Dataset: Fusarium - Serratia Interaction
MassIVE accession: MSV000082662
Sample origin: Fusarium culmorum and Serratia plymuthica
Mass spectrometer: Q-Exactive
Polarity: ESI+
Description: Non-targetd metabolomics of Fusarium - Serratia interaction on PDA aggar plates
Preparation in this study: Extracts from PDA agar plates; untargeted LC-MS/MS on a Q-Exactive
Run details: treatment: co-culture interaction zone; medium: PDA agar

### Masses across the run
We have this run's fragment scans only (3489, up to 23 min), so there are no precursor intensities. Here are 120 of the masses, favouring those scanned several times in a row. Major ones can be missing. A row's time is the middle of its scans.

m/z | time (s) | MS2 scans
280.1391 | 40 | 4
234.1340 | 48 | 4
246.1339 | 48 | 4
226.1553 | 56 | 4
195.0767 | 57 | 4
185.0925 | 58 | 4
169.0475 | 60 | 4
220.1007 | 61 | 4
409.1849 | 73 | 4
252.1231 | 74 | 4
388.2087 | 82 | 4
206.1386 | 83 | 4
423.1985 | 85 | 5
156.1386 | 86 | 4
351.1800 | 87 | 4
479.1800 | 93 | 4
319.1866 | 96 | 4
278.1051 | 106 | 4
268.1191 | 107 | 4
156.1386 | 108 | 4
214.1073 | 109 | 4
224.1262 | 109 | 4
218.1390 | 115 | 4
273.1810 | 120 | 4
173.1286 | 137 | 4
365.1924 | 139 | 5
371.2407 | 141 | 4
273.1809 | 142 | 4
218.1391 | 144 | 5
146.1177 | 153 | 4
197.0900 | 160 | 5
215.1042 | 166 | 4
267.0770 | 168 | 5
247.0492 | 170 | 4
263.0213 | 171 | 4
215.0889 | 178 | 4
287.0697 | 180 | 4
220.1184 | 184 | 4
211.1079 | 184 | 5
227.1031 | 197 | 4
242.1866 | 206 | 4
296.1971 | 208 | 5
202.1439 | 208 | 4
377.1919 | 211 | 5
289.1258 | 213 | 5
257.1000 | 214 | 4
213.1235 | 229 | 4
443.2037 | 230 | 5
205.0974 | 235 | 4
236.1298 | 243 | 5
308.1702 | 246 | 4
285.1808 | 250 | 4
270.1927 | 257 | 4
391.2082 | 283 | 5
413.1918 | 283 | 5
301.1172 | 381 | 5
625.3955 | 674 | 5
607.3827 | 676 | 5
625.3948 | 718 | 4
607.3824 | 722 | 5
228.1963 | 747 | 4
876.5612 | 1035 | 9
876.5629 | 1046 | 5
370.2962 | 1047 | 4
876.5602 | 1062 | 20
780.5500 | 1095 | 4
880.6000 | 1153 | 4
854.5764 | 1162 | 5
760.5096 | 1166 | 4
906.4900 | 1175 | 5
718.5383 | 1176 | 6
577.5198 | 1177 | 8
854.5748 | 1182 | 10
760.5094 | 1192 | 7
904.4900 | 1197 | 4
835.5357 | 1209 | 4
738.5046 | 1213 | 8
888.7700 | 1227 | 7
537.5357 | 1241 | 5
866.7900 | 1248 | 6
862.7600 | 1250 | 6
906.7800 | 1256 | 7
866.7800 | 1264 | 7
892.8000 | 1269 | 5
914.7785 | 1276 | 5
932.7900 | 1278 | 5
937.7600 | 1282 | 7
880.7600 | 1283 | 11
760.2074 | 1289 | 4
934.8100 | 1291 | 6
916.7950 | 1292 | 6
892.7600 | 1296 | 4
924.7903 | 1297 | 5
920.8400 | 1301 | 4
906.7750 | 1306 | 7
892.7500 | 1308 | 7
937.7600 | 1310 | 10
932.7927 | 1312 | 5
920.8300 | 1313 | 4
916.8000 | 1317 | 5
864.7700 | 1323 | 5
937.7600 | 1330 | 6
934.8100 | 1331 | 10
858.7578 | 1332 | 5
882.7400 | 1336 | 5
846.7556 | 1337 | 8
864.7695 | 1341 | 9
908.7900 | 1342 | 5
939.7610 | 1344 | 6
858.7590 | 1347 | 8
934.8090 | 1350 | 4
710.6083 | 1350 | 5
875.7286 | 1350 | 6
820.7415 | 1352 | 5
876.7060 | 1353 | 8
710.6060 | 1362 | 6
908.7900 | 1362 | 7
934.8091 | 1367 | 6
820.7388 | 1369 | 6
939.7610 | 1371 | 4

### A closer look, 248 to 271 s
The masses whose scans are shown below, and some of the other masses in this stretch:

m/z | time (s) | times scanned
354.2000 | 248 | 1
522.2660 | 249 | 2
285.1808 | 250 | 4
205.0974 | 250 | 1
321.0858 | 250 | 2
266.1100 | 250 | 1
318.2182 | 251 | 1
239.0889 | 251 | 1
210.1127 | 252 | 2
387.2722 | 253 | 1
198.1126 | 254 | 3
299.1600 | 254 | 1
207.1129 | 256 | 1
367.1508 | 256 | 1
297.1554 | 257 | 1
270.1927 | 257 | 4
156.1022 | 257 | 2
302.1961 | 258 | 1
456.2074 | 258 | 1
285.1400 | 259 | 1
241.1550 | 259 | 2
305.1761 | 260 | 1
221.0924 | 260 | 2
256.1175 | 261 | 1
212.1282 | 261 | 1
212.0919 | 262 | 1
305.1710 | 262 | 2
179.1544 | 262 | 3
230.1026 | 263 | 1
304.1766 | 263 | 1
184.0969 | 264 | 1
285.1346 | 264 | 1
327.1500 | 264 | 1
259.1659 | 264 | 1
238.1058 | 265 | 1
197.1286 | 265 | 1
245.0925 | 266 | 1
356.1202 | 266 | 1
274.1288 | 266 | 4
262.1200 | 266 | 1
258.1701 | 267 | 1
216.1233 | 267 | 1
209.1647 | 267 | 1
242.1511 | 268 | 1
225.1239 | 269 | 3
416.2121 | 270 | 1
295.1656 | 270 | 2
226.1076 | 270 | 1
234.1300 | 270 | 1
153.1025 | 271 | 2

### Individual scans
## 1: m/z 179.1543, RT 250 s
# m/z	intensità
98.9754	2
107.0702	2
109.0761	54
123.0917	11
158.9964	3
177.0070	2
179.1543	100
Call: Likely formula C11H18N2 ([M+H]+, ion C11H19N2+). This scan alone may not settle the call.
Annotated peaks:
  109.0761 C6H9N2+
  123.0917 C7H11N2+
  179.1543 C11H19N2+ (precursor)

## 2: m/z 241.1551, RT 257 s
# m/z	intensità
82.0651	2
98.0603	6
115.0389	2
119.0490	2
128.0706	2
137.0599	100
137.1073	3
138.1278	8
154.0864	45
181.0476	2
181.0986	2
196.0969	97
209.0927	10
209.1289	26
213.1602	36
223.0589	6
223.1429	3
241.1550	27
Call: Likely formula C12H17NO3 ([M+NH4]+, ion C12H21N2O3+).
Structure candidates for C12H17NO3 [M+NH4]+, most likely first:
  N-[2-(3,4-dihydroxyphenyl)ethyl]butanamide, CCCC(=O)NCCc1ccc(O)c(O)c1 (in silico) 0.21
  something else 0.79
Annotated peaks:
  98.0603 C5H8NO+
  137.0599 C8H9O2+
  138.1278 C9H16N+
  154.0864 C8H12NO2+
  196.0969 C10H14NO3+
  209.1289 C11H17N2O2+
  213.1602 C11H21N2O2+
  241.1550 C12H21N2O3+ (precursor)

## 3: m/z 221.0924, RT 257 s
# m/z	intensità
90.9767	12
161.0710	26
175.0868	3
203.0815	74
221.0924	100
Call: Likely formula C11H12N2O3 ([M+H]+, ion C11H13N2O3+).
Structure candidates for C11H12N2O3 [M+H]+, most likely first:
  3-(6-methoxy-1H-benzimidazol-2-yl)propanoic acid, COc1ccc2nc(CCC(=O)O)[nH]c2c1 0.10
  something else 0.90
Annotated peaks:
  161.0710 C9H9N2O+
  203.0815 C11H11N2O2+
  221.0924 C11H13N2O3+ (precursor)

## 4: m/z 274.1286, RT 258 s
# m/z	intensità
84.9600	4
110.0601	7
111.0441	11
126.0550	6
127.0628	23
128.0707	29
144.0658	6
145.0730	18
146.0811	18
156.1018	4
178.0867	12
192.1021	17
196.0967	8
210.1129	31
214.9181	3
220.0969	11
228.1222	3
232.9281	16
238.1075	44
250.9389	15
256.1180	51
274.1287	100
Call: Likely formula C12H19NO6 ([M+H]+, ion C12H20NO6+).
Annotated peaks:
  110.0601 C6H8NO+
  111.0441 C6H7O2+
  126.0550 C6H8NO2+
  128.0707 C6H10NO2+
  144.0658 C6H10NO3+
  146.0811 C6H12NO3+
  156.1018 C8H14NO2+
  178.0867 C10H12NO2+
  192.1021 C11H14NO2+
  196.0967 C10H14NO3+
  210.1129 C11H16NO3+
  220.0969 C12H14NO3+
  228.1222 C11H18NO4+
  238.1075 C12H16NO4+
  256.1180 C12H18NO5+
  274.1287 C12H20NO6+ (precursor)

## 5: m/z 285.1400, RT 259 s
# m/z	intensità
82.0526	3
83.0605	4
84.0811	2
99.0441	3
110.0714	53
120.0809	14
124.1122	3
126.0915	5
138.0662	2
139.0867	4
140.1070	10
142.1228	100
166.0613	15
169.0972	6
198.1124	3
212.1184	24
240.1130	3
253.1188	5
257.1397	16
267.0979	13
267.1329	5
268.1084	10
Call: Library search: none. Formula candidates: C12H21N4O2S+, score 0.18. Fragments with one fitting formula: 120.0809 C8H10N+.

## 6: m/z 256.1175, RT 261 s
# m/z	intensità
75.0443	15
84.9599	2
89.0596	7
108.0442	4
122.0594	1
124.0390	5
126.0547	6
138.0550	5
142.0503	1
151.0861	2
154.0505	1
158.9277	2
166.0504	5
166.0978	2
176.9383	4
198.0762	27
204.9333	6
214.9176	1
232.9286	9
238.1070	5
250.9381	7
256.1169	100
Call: Best ion formula, uncertain: C12H18NO5+. This spectrum alone may not be enough to confirm it.
Annotated peaks:
  75.0443 C3H7O2+
  89.0596 C4H9O2+
  108.0442 C6H6NO+
  122.0594 C7H8NO+
  124.0390 C6H6NO2+
  126.0547 C6H8NO2+
  138.0550 C7H8NO2+
  154.0505 C7H8NO3+
  166.0504 C8H8NO3+
  198.0762 C9H12NO4+
  238.1070 C12H16NO4+
  256.1169 C12H18NO5+ (precursor)

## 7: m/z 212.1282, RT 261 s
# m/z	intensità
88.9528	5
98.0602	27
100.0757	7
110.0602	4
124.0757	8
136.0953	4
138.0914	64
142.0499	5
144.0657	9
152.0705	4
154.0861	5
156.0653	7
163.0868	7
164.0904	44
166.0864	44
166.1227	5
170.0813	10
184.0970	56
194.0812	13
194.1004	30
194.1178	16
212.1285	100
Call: Likely formula C11H17NO3 ([M+H]+, ion C11H18NO3+).
Annotated peaks:
  98.0602 C5H8NO+
  100.0757 C5H10NO+
  110.0602 C6H8NO+
  124.0757 C7H10NO+
  138.0914 C8H12NO+
  142.0499 C6H8NO3+
  144.0657 C6H10NO3+
  152.0705 C8H10NO2+
  154.0861 C8H12NO2+
  156.0653 C7H10NO3+
  166.0864 C9H12NO2+
  166.1227 C10H16NO+
  170.0813 C8H12NO3+
  184.0970 C9H14NO3+
  194.1178 C11H16NO2+
  212.1285 C11H18NO3+ (precursor)

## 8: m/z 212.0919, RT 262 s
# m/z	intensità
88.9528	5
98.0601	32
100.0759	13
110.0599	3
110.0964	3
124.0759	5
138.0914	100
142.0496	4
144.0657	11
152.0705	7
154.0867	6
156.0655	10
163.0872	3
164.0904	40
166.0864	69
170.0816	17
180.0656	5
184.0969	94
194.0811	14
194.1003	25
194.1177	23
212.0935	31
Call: Likely formula C10H13NO4 ([M+H]+, ion C10H14NO4+).
Annotated peaks:
  98.0601 C5H8NO+
  100.0759 C5H10NO+
  124.0759 C7H10NO+
  138.0914 C8H12NO+
  142.0496 C6H8NO3+
  144.0657 C6H10NO3+
  152.0705 C8H10NO2+
  154.0867 C8H12NO2+
  156.0655 C7H10NO3+
  166.0864 C9H12NO2+
  170.0816 C8H12NO3+
  180.0656 C9H10NO3+
  184.0969 C9H14NO3+
  194.0811 C10H12NO3+
  212.0935 C10H14NO4+ (precursor)

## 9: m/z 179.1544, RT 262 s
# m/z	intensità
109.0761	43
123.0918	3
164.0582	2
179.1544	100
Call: Likely formula C11H18N2 ([M+H]+, ion C11H19N2+).
Annotated peaks:
  109.0761 C6H9N2+
  123.0918 C7H11N2+
  179.1544 C11H19N2+ (precursor)

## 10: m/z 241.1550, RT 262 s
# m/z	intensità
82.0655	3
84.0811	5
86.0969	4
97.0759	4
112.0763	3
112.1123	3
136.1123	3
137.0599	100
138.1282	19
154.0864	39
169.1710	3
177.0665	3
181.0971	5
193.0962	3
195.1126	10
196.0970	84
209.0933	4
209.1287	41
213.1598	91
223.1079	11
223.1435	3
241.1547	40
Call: The ion is C12H21N2O3+. This ion alone may not settle the call.
Annotated peaks:
  84.0811 C5H10N+
  137.0599 C8H9O2+
  138.1282 C9H16N+
  154.0864 C8H12NO2+
  181.0971 C9H13N2O2+
  195.1126 C10H15N2O2+
  196.0970 C10H14NO3+
  209.1287 C11H17N2O2+
  213.1598 C11H21N2O2+
  241.1547 C12H21N2O3+ (precursor)

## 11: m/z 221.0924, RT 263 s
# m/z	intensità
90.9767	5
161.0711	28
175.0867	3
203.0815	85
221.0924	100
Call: Likely formula C11H12N2O3 ([M+H]+, ion C11H13N2O3+).
Structure candidates for C11H12N2O3 [M+H]+, most likely first:
  3-(6-methoxy-1H-benzimidazol-2-yl)propanoic acid, COc1ccc2nc(CCC(=O)O)[nH]c2c1 0.10
  something else 0.90
Annotated peaks:
  161.0711 C9H9N2O+
  203.0815 C11H11N2O2+
  221.0924 C11H13N2O3+ (precursor)

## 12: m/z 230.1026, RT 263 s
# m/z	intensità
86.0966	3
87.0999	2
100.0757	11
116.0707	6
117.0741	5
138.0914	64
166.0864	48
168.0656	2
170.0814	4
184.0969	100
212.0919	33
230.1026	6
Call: Likely formula C10H15NO5 ([M+H]+, ion C10H16NO5+).
Structure candidates for C10H15NO5 [M+H]+, most likely first:
  2-(2-oxopiperidin-1-yl)pentanedioic acid, O=C(O)CCC(C(=O)O)N1CCCCC1=O 0.44
  CC(C)C(C(=O)O)N1C(=O)CCC1C(=O)O (in silico) 0.08
  something else 0.48
Annotated peaks:
  100.0757 C5H10NO+
  116.0707 C5H10NO2+
  138.0914 C8H12NO+
  166.0864 C9H12NO2+
  184.0969 C9H14NO3+
  212.0919 C10H14NO4+
  230.1026 C10H16NO5+ (precursor)

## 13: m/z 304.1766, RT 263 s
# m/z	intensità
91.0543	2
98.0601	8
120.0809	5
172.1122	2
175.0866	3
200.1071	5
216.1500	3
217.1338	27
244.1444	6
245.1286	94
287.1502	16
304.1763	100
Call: Likely N=C(N)NCCCC1NC(=O)C(Cc2ccccc2)NC1=O or a close isomer (C15H21N5O2, [M+H]+).
Annotated peaks:
  98.0601 C5H8NO+
  120.0809 C8H10N+
  200.1071 C13H14NO+
  217.1338 C13H17N2O+
  244.1444 C14H18N3O+
  245.1286 C14H17N2O2+
  287.1502 C15H19N4O2+
  304.1763 C15H22N5O2+ (precursor)

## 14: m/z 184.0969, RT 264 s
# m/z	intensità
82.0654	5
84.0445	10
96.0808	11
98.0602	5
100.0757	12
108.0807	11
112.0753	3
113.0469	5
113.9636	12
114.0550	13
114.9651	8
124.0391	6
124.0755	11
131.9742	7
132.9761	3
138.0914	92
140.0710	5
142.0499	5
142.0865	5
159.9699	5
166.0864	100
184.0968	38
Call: The ion is C9H14NO3+.
Annotated peaks:
  82.0654 C5H8N+
  84.0445 C4H6NO+
  96.0808 C6H10N+
  98.0602 C5H8NO+
  100.0757 C5H10NO+
  108.0807 C7H10N+
  114.0550 C5H8NO2+
  124.0391 C6H6NO2+
  124.0755 C7H10NO+
  138.0914 C8H12NO+
  140.0710 C7H10NO2+
  142.0499 C6H8NO3+
  142.0865 C7H12NO2+
  166.0864 C9H12NO2+
  184.0968 C9H14NO3+ (precursor)

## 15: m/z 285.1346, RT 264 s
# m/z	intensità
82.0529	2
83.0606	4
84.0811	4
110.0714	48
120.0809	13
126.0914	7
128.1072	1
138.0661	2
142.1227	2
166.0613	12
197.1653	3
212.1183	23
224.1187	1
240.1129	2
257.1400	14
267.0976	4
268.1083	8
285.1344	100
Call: Likely CYCLO(-HIS-PHE), O=C1NC(Cc2cnc[nH]2)C(=O)NC1Cc1ccccc1 or a close isomer (C15H16N4O2, [M+H]+).
Annotated peaks:
  83.0606 C4H7N2+
  84.0811 C5H10N+
  110.0714 C5H8N3+
  120.0809 C8H10N+
  126.0914 C7H12NO+
  138.0661 C6H8N3O+
  166.0613 C7H8N3O2+
  212.1183 C13H14N3+
  240.1129 C14H14N3O+
  257.1400 C14H17N4O+
  268.1083 C15H14N3O2+
  285.1344 C15H17N4O2+ (precursor)

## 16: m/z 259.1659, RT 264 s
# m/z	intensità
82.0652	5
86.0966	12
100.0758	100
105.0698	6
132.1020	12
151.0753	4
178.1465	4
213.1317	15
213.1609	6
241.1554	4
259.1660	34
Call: Likely formula C12H22N2O4 ([M+H]+, ion C12H23N2O4+).
Annotated peaks:
  82.0652 C5H8N+
  86.0966 C5H12N+
  100.0758 C5H10NO+
  105.0698 C8H9+
  132.1020 C6H14NO2+
  213.1609 C11H21N2O2+
  259.1660 C12H23N2O4+ (precursor)

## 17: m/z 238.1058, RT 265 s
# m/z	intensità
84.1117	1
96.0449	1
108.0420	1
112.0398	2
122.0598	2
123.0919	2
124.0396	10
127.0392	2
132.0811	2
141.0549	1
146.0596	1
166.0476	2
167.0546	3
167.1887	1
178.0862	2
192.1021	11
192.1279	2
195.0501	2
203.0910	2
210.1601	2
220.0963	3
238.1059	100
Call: Likely formula C10H17NO4 ([M+Na]+, ion C10H17NNaO4+). This ion alone may not settle the call.
Annotated peaks:
  96.0449 C5H6NO+
  108.0420 C4H7NNaO+
  112.0398 C5H6NO2+
  122.0598 C7H8NO+
  124.0396 C6H6NO2+
  127.0392 C6H7O3+
  132.0811 C9H10N+
  141.0549 C7H9O3+
  146.0596 C9H8NO+
  166.0476 C6H9NNaO3+
  178.0862 C10H12NO2+
  220.0963 C10H15NNaO3+
  238.1059 C10H17NNaO4+ (precursor)

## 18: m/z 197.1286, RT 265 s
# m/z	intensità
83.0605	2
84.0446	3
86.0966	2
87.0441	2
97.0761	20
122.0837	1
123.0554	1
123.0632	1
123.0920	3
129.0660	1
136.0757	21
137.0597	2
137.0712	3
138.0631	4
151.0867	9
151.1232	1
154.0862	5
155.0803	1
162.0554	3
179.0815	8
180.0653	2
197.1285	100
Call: Best ion formula, uncertain: C10H17N2O2+.
Structure candidates, most likely first:
  4-amino-5-(cyclopentylamino)-5-oxopentanoic acid, NC(CCC(=O)O)C(=O)NC1CCCC1 as [M+H-H2O]+ 0.07
  Fasoracetam, O=C1CCC(C(=O)N2CCCCC2)N1 as [M+H]+ 0.05
  something else 0.88
Annotated peaks:
  83.0605 C4H7N2+
  84.0446 C4H6NO+
  86.0966 C5H12N+
  87.0441 C4H7O2+
  97.0761 C5H9N2+
  123.0920 C7H11N2+
  129.0660 C5H9N2O2+
  136.0757 C8H10NO+
  137.0597 C8H9O2+
  137.0712 C7H9N2O+
  151.0867 C8H11N2O+
  154.0862 C8H12NO2+
  197.1285 C10H17N2O2+ (precursor)

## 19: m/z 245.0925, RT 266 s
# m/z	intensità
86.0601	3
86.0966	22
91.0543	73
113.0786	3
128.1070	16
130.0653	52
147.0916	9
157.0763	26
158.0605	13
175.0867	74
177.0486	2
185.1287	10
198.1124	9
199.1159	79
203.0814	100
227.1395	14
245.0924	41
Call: Likely formula C13H12N2O3 ([M+H]+, ion C13H13N2O3+).
Structure candidates for C13H12N2O3 [M+H]+, most likely first:
  1-acetyl-3-benzylidenepiperazine-2,5-dione, CC(=O)N1CC(=O)NC(=Cc2ccccc2)C1=O 0.48
  something else 0.52
Annotated peaks:
  91.0543 C7H7+
  130.0653 C9H8N+
  147.0916 C9H11N2+
  157.0763 C10H9N2+
  158.0605 C10H8NO+
  175.0867 C10H11N2O+
  203.0814 C11H11N2O2+
  245.0924 C13H13N2O3+ (precursor)

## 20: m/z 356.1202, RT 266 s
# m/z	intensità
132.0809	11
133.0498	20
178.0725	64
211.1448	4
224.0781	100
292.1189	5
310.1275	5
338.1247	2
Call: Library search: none. No formula scored well. Losses from the precursor: C5H8O4 to 224.0781. Fragments with one fitting formula: 132.0809 C9H10N+.

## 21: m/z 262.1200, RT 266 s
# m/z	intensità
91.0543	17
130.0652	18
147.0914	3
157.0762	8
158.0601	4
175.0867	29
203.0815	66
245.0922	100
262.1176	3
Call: Comes out with scan 19, and the two masses fit one molecule, C13H12N2O3, as [M+H]+ there and [M+NH4]+ here. So this ion is probably C13H16N3O3+.
Annotated peaks:
  91.0543 C7H7+
  130.0652 C9H8N+
  157.0762 C10H9N2+
  158.0601 C10H8NO+
  175.0867 C10H11N2O+
  203.0815 C11H11N2O2+
  245.0922 C13H13N2O3+
  262.1176 C13H16N3O3+ (precursor)

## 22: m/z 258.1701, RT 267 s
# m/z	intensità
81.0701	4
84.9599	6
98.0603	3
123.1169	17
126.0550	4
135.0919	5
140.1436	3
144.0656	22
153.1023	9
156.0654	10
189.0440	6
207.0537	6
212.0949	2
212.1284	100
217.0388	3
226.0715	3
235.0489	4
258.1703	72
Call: Likely formula C13H23NO4 ([M+H]+, ion C13H24NO4+).
Structure candidates for C13H23NO4 [M+H]+, most likely first:
  CCOCC(C(C)C)N1CC(C(=O)O)CCC1=O 0.13
  something else 0.87
Annotated peaks:
  123.1169 C9H15+
  126.0550 C6H8NO2+
  144.0656 C6H10NO3+
  156.0654 C7H10NO3+
  212.1284 C11H18NO3+
  258.1703 C13H24NO4+ (precursor)

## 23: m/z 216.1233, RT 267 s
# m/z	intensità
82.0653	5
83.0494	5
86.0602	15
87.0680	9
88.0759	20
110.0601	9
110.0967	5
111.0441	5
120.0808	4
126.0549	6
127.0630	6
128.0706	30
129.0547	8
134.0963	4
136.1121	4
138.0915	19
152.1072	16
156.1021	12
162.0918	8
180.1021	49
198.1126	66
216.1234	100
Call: The ion is C10H18NO4+.
Annotated peaks:
  82.0653 C5H8N+
  83.0494 C5H7O+
  86.0602 C4H8NO+
  88.0759 C4H10NO+
  110.0601 C6H8NO+
  110.0967 C7H12N+
  111.0441 C6H7O2+
  120.0808 C8H10N+
  126.0549 C6H8NO2+
  128.0706 C6H10NO2+
  129.0547 C6H9O3+
  134.0963 C9H12N+
  136.1121 C9H14N+
  138.0915 C8H12NO+
  152.1072 C9H14NO+
  156.1021 C8H14NO2+
  162.0918 C10H12NO+
  180.1021 C10H14NO2+
  198.1126 C10H16NO3+
  216.1234 C10H18NO4+ (precursor)

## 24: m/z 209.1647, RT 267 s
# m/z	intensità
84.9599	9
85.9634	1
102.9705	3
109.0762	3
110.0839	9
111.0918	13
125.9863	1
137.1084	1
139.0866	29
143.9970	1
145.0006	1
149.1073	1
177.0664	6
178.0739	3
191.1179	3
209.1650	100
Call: Likely formula C12H20N2O ([M+H]+, ion C12H21N2O+).
Annotated peaks:
  109.0762 C6H9N2+
  111.0918 C6H11N2+
  139.0866 C7H11N2O+
  209.1650 C12H21N2O+ (precursor)

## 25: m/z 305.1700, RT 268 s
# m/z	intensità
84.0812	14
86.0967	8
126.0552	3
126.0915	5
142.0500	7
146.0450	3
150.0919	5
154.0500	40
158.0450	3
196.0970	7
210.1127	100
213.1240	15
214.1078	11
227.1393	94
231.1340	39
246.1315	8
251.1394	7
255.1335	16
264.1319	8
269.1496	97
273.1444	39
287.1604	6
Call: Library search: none. Formula candidates: C13H25N2O6+, score 0.85. The first would be C13H24N2O6 as [M+H]+. If C13H25N2O6+: peaks explained: 287.1604 C13H23N2O5+, 273.1444 C12H21N2O5+, 269.1496 C13H21N2O4+, 255.1335 C12H19N2O4+, 251.1394 C13H19N2O3+, 231.1340 C10H19N2O4+, 227.1393 C11H19N2O3+, 214.1078 C10H16NO4+, 213.1240 C10H17N2O3+, 210.1127 C11H16NO3+, 196.0970 C10H14NO3+, 154.0500 C7H8NO3+, 150.0919 C9H12NO+, 142.0500 C6H8NO3+, 126.0915 C7H12NO+, 86.0967 C5H12N+, 84.0812 C5H10N+. Losses from the precursor: CH4O to 273.1444, 2 H2O to 269.1496, C3H9NO2 to 214.1078.

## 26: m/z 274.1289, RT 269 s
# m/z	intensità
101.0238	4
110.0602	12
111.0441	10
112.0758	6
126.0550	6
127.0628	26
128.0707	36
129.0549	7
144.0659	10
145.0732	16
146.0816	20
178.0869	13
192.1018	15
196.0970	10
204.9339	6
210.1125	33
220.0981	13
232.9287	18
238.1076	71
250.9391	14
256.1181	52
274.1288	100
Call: Likely formula C12H19NO6 ([M+H]+, ion C12H20NO6+).
Annotated peaks:
  101.0238 C4H5O3+
  110.0602 C6H8NO+
  111.0441 C6H7O2+
  112.0758 C6H10NO+
  126.0550 C6H8NO2+
  128.0707 C6H10NO2+
  129.0549 C6H9O3+
  144.0659 C6H10NO3+
  146.0816 C6H12NO3+
  178.0869 C10H12NO2+
  192.1018 C11H14NO2+
  196.0970 C10H14NO3+
  210.1125 C11H16NO3+
  220.0981 C12H14NO3+
  238.1076 C12H16NO4+
  256.1181 C12H18NO5+
  274.1288 C12H20NO6+ (precursor)

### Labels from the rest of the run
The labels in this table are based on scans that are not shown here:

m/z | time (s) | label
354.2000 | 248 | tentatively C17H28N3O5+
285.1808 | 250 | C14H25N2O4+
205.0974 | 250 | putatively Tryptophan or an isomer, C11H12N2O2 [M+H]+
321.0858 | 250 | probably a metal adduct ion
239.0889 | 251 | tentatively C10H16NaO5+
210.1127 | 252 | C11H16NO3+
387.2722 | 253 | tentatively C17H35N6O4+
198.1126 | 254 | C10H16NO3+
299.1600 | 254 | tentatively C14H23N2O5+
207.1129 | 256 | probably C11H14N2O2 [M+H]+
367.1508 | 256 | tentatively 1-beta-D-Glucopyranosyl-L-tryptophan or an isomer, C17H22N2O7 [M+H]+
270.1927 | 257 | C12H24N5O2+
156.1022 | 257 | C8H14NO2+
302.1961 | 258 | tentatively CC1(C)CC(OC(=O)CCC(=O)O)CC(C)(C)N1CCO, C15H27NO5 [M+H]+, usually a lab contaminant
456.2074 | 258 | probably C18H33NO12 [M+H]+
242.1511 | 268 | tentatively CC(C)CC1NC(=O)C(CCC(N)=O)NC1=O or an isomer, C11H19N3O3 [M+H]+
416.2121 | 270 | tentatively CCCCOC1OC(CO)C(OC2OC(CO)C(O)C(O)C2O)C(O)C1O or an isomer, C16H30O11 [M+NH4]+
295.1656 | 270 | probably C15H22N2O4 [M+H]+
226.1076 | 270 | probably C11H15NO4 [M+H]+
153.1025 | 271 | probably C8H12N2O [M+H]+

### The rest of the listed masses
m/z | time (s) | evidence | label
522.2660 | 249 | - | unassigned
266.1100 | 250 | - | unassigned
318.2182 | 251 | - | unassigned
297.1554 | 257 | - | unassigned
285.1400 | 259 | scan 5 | unassigned
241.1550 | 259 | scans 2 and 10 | probably C12H17NO3 [M+NH4]+
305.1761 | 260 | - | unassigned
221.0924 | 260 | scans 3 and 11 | probably C11H12N2O3 [M+H]+
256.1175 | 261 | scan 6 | tentatively C12H18NO5+
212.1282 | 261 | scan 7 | probably C11H17NO3 [M+H]+
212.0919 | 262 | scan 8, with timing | probably [M+H-H2O]+ of the molecule that gives 230.1026 (C10H15NO5)
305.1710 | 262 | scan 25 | unassigned
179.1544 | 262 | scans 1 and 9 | probably C11H18N2 [M+H]+
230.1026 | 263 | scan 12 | probably C10H15NO5 [M+H]+
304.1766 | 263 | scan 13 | likely N=C(N)NCCCC1NC(=O)C(Cc2ccccc2)NC1=O or an isomer, C15H21N5O2 [M+H]+
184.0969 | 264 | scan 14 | C9H14NO3+
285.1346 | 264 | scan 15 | likely CYCLO(-HIS-PHE) or an isomer, C15H16N4O2 [M+H]+
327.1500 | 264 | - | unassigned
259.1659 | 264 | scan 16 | probably C12H22N2O4 [M+H]+
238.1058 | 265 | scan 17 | probably C10H17NO4 [M+Na]+
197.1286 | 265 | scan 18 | tentatively C10H17N2O2+
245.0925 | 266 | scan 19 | probably C13H12N2O3 [M+H]+
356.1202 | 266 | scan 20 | unassigned
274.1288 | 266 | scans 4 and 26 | probably C12H19NO6 [M+H]+
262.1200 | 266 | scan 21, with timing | probably [M+NH4]+ of the molecule that gives 245.0925 (C13H12N2O3)
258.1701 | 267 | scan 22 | probably C13H23NO4 [M+H]+
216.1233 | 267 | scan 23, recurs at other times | C10H18NO4+ (perhaps background, or a peak's tail)
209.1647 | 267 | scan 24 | probably C12H20N2O [M+H]+
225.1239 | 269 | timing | probably [M+H-NH3]+ of the molecule that gives 242.1511 (tentatively CC(C)CC1NC(=O)C(CCC(N)=O)NC1=O or an isomer)
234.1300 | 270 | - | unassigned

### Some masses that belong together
- At 263 s, 2 masses probably come from one molecule, C10H15NO5: 230.1026 [M+H]+ and 212.0919 [M+H-H2O]+.
- At 266 s, 2 masses probably come from one molecule, C13H12N2O3: 245.0925 [M+H]+ and 262.1200 [M+NH4]+.
- At 268 s, 2 masses probably come from one molecule, tentatively CC(C)CC1NC(=O)C(CCC(N)=O)NC1=O or an isomer (C11H19N3O3): 242.1511 [M+H]+ and 225.1239 [M+H-NH3]+.